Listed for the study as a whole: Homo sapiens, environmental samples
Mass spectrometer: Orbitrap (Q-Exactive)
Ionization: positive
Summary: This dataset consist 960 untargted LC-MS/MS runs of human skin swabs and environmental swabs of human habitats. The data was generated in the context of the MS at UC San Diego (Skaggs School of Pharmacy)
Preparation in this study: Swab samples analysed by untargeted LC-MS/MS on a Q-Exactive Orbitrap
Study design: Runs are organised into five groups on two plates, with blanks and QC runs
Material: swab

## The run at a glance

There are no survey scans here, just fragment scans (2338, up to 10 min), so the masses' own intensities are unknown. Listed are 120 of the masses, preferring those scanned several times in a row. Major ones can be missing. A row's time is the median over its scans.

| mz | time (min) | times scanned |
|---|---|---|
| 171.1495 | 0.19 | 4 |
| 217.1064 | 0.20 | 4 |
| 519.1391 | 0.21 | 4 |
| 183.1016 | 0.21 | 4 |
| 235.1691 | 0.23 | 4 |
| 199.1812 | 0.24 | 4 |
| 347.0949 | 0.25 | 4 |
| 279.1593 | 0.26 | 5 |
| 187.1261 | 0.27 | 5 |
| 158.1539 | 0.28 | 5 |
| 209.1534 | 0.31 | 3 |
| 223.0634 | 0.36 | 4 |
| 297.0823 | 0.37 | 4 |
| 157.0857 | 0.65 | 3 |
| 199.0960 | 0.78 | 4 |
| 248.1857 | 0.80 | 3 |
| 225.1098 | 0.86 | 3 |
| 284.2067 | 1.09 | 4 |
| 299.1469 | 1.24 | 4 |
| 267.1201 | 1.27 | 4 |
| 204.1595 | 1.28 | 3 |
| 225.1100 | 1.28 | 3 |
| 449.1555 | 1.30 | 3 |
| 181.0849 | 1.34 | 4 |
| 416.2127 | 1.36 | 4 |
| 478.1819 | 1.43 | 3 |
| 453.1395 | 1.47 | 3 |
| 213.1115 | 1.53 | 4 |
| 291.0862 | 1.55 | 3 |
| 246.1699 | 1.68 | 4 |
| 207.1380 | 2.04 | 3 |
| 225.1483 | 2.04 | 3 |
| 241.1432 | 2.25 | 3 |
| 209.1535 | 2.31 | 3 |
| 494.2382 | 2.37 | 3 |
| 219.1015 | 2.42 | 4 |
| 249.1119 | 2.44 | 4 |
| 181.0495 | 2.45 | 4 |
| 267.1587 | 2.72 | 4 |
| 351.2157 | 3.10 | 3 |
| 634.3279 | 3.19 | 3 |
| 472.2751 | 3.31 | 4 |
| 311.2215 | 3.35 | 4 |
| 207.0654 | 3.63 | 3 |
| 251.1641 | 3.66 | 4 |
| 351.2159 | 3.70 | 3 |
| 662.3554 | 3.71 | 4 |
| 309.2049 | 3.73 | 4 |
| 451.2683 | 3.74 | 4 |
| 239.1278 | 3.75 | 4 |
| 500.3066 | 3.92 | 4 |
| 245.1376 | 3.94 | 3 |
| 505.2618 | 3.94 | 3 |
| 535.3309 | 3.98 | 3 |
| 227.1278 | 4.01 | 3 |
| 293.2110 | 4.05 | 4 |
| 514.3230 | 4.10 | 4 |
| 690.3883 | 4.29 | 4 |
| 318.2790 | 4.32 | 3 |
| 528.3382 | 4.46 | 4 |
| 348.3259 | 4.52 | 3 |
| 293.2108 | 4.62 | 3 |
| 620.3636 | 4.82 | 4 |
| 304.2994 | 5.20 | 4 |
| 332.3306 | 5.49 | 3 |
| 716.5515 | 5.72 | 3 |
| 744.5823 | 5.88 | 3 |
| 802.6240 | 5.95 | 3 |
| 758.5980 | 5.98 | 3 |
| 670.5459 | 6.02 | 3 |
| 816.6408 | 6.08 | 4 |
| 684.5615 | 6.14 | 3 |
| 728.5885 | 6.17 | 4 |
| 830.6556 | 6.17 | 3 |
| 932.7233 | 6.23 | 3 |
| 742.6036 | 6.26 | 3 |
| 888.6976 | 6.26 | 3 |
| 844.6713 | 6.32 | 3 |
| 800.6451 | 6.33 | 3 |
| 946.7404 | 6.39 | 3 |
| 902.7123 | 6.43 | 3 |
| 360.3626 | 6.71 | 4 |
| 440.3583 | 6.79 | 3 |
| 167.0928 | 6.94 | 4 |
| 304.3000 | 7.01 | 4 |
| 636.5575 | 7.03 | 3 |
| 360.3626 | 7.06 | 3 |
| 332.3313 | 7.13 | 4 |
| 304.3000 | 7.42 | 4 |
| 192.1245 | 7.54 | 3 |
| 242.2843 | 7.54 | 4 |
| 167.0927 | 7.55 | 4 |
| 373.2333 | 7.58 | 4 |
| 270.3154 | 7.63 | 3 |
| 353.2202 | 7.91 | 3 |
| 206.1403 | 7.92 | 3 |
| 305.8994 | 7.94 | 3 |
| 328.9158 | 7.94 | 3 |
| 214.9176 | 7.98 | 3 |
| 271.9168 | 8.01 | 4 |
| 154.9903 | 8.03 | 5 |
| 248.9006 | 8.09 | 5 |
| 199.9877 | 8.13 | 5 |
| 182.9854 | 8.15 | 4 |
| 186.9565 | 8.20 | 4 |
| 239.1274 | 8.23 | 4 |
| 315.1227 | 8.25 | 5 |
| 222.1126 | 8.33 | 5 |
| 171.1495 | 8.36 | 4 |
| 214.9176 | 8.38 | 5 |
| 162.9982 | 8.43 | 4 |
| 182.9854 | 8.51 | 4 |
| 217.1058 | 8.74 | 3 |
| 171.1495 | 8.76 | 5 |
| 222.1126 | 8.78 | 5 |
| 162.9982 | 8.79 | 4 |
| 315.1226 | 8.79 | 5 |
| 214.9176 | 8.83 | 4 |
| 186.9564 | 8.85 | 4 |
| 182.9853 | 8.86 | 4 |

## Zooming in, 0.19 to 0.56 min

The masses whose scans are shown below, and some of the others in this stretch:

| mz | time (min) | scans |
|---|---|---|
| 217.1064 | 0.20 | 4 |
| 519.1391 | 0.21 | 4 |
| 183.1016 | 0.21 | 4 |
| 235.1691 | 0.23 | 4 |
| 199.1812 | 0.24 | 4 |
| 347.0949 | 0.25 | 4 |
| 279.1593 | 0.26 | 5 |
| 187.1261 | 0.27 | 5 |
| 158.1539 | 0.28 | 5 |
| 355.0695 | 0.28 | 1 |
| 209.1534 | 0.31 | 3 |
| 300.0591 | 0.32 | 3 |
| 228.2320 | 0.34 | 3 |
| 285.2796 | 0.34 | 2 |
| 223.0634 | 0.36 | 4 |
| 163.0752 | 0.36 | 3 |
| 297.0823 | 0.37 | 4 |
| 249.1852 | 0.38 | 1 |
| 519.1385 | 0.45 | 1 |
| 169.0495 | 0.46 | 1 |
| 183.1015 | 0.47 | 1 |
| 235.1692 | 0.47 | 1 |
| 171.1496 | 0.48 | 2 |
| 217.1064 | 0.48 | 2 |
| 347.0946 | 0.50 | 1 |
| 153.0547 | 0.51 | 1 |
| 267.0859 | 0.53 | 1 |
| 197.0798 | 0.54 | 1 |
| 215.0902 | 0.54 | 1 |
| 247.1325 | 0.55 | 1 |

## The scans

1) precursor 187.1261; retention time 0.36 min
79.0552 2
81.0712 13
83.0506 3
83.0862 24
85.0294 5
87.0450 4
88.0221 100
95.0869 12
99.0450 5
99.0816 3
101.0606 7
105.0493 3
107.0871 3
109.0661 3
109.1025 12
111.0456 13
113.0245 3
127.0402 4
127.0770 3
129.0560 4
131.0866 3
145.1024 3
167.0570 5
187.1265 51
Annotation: C9H19N2S+; most likely C9H18N2S as [M+H]+. No structure assigned. This scan alone may not settle the call. Estimated probability 0.84.
Assigned peaks: 83.0862 C6H11+; 88.0221 C3H6NS+; 187.1265 C9H19N2S+ precursor
Structure candidates for C9H18N2S [M+H]+, most likely first: 3-cyclohexyl-1,1-dimethylthiourea, CN(C)C(=S)NC1CCCCC1 21%; 3-butyl-2,3,6,7-tetrahydro-1,4-thiazepin-5-amine, CCCCC1CSCCC(N)=N1 3%; other 76%

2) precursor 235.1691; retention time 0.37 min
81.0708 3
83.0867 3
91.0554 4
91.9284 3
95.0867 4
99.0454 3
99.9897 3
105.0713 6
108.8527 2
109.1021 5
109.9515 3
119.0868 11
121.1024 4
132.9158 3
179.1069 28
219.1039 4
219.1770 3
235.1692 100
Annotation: Composition C15H23O2+; not identified further. This scan alone may not settle the call.

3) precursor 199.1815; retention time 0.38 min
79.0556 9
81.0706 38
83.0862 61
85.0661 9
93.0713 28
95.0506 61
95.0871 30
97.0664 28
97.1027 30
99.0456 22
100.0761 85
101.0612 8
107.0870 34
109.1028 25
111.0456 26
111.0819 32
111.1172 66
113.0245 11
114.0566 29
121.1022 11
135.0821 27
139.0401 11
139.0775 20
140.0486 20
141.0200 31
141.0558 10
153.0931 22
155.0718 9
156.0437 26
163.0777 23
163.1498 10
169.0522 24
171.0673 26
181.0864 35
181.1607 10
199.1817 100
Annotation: Tentative composition C11H23N2O+. Another ion of the same compound would help confirm this.

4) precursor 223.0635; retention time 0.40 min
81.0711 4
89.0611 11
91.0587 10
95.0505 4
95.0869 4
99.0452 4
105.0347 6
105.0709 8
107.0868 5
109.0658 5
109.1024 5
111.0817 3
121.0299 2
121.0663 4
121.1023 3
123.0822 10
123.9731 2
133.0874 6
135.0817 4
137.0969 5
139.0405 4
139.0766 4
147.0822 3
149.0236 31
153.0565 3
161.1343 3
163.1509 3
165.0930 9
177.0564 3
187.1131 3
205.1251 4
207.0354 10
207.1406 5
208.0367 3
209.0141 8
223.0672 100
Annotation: Reads as inorganic or metal-containing ion. This scan alone may not settle the call. Estimated probability 0.78.

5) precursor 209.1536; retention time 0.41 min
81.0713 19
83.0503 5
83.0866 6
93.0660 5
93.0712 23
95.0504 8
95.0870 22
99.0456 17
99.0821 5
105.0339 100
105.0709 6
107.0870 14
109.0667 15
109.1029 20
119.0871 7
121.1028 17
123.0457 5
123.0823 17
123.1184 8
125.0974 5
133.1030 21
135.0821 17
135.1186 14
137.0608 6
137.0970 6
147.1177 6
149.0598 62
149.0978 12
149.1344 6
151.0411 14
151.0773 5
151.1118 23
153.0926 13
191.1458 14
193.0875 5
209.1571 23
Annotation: Composition C13H21O2+; not identified further. Some main peaks are unassigned, so the spectrum may be mixed.

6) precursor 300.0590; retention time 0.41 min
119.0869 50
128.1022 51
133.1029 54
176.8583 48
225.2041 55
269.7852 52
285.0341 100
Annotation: Reads as siloxane background ion. This scan alone may not settle the call. Estimated probability 0.93.

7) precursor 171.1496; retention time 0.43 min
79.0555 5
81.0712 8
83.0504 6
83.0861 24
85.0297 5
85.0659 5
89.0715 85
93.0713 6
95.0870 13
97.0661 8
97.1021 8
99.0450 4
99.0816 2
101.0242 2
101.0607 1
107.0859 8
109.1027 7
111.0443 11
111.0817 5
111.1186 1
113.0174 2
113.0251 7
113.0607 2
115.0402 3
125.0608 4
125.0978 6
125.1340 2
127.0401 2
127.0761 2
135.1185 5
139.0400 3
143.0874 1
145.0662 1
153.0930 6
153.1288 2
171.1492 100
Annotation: C9H19N2O+; most likely C9H18N2O as [M+H]+. No structure assigned. Estimated probability 0.88.
Assigned peaks: 83.0861 C6H11+; 89.0715 C3H9N2O+; 97.1021 C7H13+; 107.0859 C8H11+; 171.1492 C9H19N2O+ precursor
Structure candidates for C9H18N2O [M+H]+, most likely first: 3-Cyclohexyl-1,1-dimethylurea, CN(C)C(=O)NC1CCCCC1 24%; 1-Cyclohexyl-3-ethylurea, CCNC(=O)NC1CCCCC1 5%; other 71%

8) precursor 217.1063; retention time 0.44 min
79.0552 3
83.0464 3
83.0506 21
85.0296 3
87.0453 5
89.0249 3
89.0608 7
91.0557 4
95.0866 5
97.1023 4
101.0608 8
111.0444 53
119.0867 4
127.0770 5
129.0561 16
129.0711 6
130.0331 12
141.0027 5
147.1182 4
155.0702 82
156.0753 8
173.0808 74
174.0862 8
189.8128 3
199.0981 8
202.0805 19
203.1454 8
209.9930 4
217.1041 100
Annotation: Candidate ion formulas, none certain: C10H17O5+ 0.51. Top candidate: [M+H]+ of C10H16O5. Under C10H17O5+: assigned product ions: 173.0808 C8H13O4+, 155.0702 C8H11O3+, 119.0867 C9H11+, 111.0444 C6H7O2+, 101.0608 C5H9O2+, 95.0866 C7H11+, 89.0608 C4H9O2+. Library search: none.

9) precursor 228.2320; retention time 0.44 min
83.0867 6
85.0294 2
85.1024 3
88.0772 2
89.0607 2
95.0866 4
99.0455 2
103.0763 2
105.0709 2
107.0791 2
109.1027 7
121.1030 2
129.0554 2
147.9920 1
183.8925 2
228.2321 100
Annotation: Tentative composition C14H30NO+. This scan alone may not settle the call.

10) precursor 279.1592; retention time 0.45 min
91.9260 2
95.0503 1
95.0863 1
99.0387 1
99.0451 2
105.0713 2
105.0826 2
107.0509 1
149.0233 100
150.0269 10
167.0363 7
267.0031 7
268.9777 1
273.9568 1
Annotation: Tentatively Dibutyl phthalate, CCCCOC(=O)c1ccccc1C(=O)OCCCC or a related isomer (C16H22O4, [M+H]+). This scan alone may not settle the call. Estimated probability 0.58.
Assigned peaks: 149.0233 C8H5O3+

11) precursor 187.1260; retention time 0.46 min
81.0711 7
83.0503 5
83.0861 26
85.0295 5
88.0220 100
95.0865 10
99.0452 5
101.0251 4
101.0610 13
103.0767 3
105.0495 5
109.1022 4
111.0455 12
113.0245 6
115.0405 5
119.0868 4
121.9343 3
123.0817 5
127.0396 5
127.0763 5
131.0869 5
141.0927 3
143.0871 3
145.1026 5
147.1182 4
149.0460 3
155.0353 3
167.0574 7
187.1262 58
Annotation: [M+H]+ of C9H18N2S, probably 3-cyclohexyl-1,1-dimethylthiourea, CN(C)C(=S)NC1CCCCC1. This scan alone may not settle the call. Estimated probability 0.71.
Assigned peaks: 83.0861 C6H11+ (piece *C1CCCCC1); 88.0220 C3H6NS+; 95.0865 C7H11+; 187.1262 C9H19N2S+ precursor
Structure candidates for C9H18N2S [M+H]+, most likely first: 3-cyclohexyl-1,1-dimethylthiourea, CN(C)C(=S)NC1CCCCC1 71%; other 29%

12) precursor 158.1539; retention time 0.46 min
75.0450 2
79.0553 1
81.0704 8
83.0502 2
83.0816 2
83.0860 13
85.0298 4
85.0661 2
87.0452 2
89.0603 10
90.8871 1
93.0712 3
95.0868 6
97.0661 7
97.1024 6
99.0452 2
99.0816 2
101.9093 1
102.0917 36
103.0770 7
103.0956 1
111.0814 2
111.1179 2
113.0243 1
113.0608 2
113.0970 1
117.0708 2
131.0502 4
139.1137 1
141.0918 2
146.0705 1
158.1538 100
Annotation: C9H20NO+; most likely C9H19NO as [M+H]+. No structure assigned. Estimated probability 0.84.
Assigned peaks: 79.0553 C6H7+; 81.0704 C6H9+; 83.0502 C5H7O+; 83.0860 C6H11+; 102.0917 C5H12NO+; 111.1179 C8H15+; 158.1538 C9H20NO+ precursor

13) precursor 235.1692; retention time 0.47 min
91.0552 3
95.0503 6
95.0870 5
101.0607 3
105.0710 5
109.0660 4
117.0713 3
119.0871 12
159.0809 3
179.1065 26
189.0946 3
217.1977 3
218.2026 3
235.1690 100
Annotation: [M+H]+ of C15H22O2, probably 3,5-Ditert-butyl-4-hydroxybenzaldehyde, CC(C)(C)c1cc(C=O)cc(C(C)(C)C)c1O.

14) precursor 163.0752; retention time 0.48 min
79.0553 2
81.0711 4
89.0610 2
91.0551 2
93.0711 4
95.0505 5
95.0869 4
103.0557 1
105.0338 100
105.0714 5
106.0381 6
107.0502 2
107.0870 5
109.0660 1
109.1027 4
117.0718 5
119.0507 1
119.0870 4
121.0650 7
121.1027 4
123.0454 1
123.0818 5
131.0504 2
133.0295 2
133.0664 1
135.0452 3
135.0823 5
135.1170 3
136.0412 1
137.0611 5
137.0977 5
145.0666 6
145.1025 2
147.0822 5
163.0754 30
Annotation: C10H11O2+; most likely C10H10O2 as [M+H]+. No structure assigned. This scan alone may not settle the call. Estimated probability 0.93.
Assigned peaks: 105.0338 C7H5O+; 121.0650 C8H9O+; 163.0754 C10H11O2+ precursor
Structure candidates for C10H10O2 [M+H]+, most likely first: Benzoylacetone, CC(=O)CC(=O)c1ccccc1 30%; Allyl benzoate, C=CCOC(=O)c1ccccc1 23%; cyclopropyl benzoate, O=C(OC1CC1)c1ccccc1 12%; other 35%

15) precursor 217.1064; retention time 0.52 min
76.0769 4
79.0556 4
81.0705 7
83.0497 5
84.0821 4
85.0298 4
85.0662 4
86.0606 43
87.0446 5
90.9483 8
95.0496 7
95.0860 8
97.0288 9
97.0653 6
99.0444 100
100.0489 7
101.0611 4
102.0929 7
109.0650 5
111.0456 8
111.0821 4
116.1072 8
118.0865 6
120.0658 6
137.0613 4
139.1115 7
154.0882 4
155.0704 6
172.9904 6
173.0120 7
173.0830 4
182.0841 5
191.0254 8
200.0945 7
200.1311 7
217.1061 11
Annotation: Tentative composition C9H14N4NaO+. This scan alone may not settle the call. Some main peaks are unassigned, so the spectrum may be mixed.

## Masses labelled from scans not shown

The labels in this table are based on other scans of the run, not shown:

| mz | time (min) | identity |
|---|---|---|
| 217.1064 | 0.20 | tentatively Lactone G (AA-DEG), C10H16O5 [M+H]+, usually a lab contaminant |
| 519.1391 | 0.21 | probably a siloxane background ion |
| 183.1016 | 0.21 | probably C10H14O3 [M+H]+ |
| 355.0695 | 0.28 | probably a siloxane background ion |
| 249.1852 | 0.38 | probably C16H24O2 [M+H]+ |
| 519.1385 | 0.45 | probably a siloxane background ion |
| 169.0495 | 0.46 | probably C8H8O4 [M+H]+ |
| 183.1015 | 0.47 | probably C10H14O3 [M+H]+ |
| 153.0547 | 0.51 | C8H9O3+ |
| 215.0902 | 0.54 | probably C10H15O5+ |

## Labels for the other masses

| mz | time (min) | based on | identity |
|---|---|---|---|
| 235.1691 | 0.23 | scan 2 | probably C15H23O2+ |
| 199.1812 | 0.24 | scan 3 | tentatively C11H23N2O+ |
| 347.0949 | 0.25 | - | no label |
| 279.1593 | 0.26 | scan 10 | tentatively Dibutyl phthalate or an isomer, C16H22O4 [M+H]+, usually a lab contaminant |
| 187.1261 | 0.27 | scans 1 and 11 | likely 3-cyclohexyl-1,1-dimethylthiourea, C9H18N2S [M+H]+ |
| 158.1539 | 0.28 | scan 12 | probably C9H19NO [M+H]+ |
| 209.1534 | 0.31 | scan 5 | probably C13H21O2+ (the spectrum may be mixed) |
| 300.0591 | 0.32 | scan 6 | probably a siloxane background ion |
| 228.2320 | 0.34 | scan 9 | tentatively C14H30NO+ |
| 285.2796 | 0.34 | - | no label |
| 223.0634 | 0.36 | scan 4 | probably an inorganic or metal-containing ion |
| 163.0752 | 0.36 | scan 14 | probably C10H10O2 [M+H]+ |
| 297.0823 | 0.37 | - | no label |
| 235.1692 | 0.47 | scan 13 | likely 3,5-Ditert-butyl-4-hydroxybenzaldehyde, C15H22O2 [M+H]+, usually a lab contaminant |
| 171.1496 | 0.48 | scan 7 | probably C9H18N2O [M+H]+ |
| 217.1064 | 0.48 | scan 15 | tentatively C9H14N4NaO+ (the spectrum may be mixed) |
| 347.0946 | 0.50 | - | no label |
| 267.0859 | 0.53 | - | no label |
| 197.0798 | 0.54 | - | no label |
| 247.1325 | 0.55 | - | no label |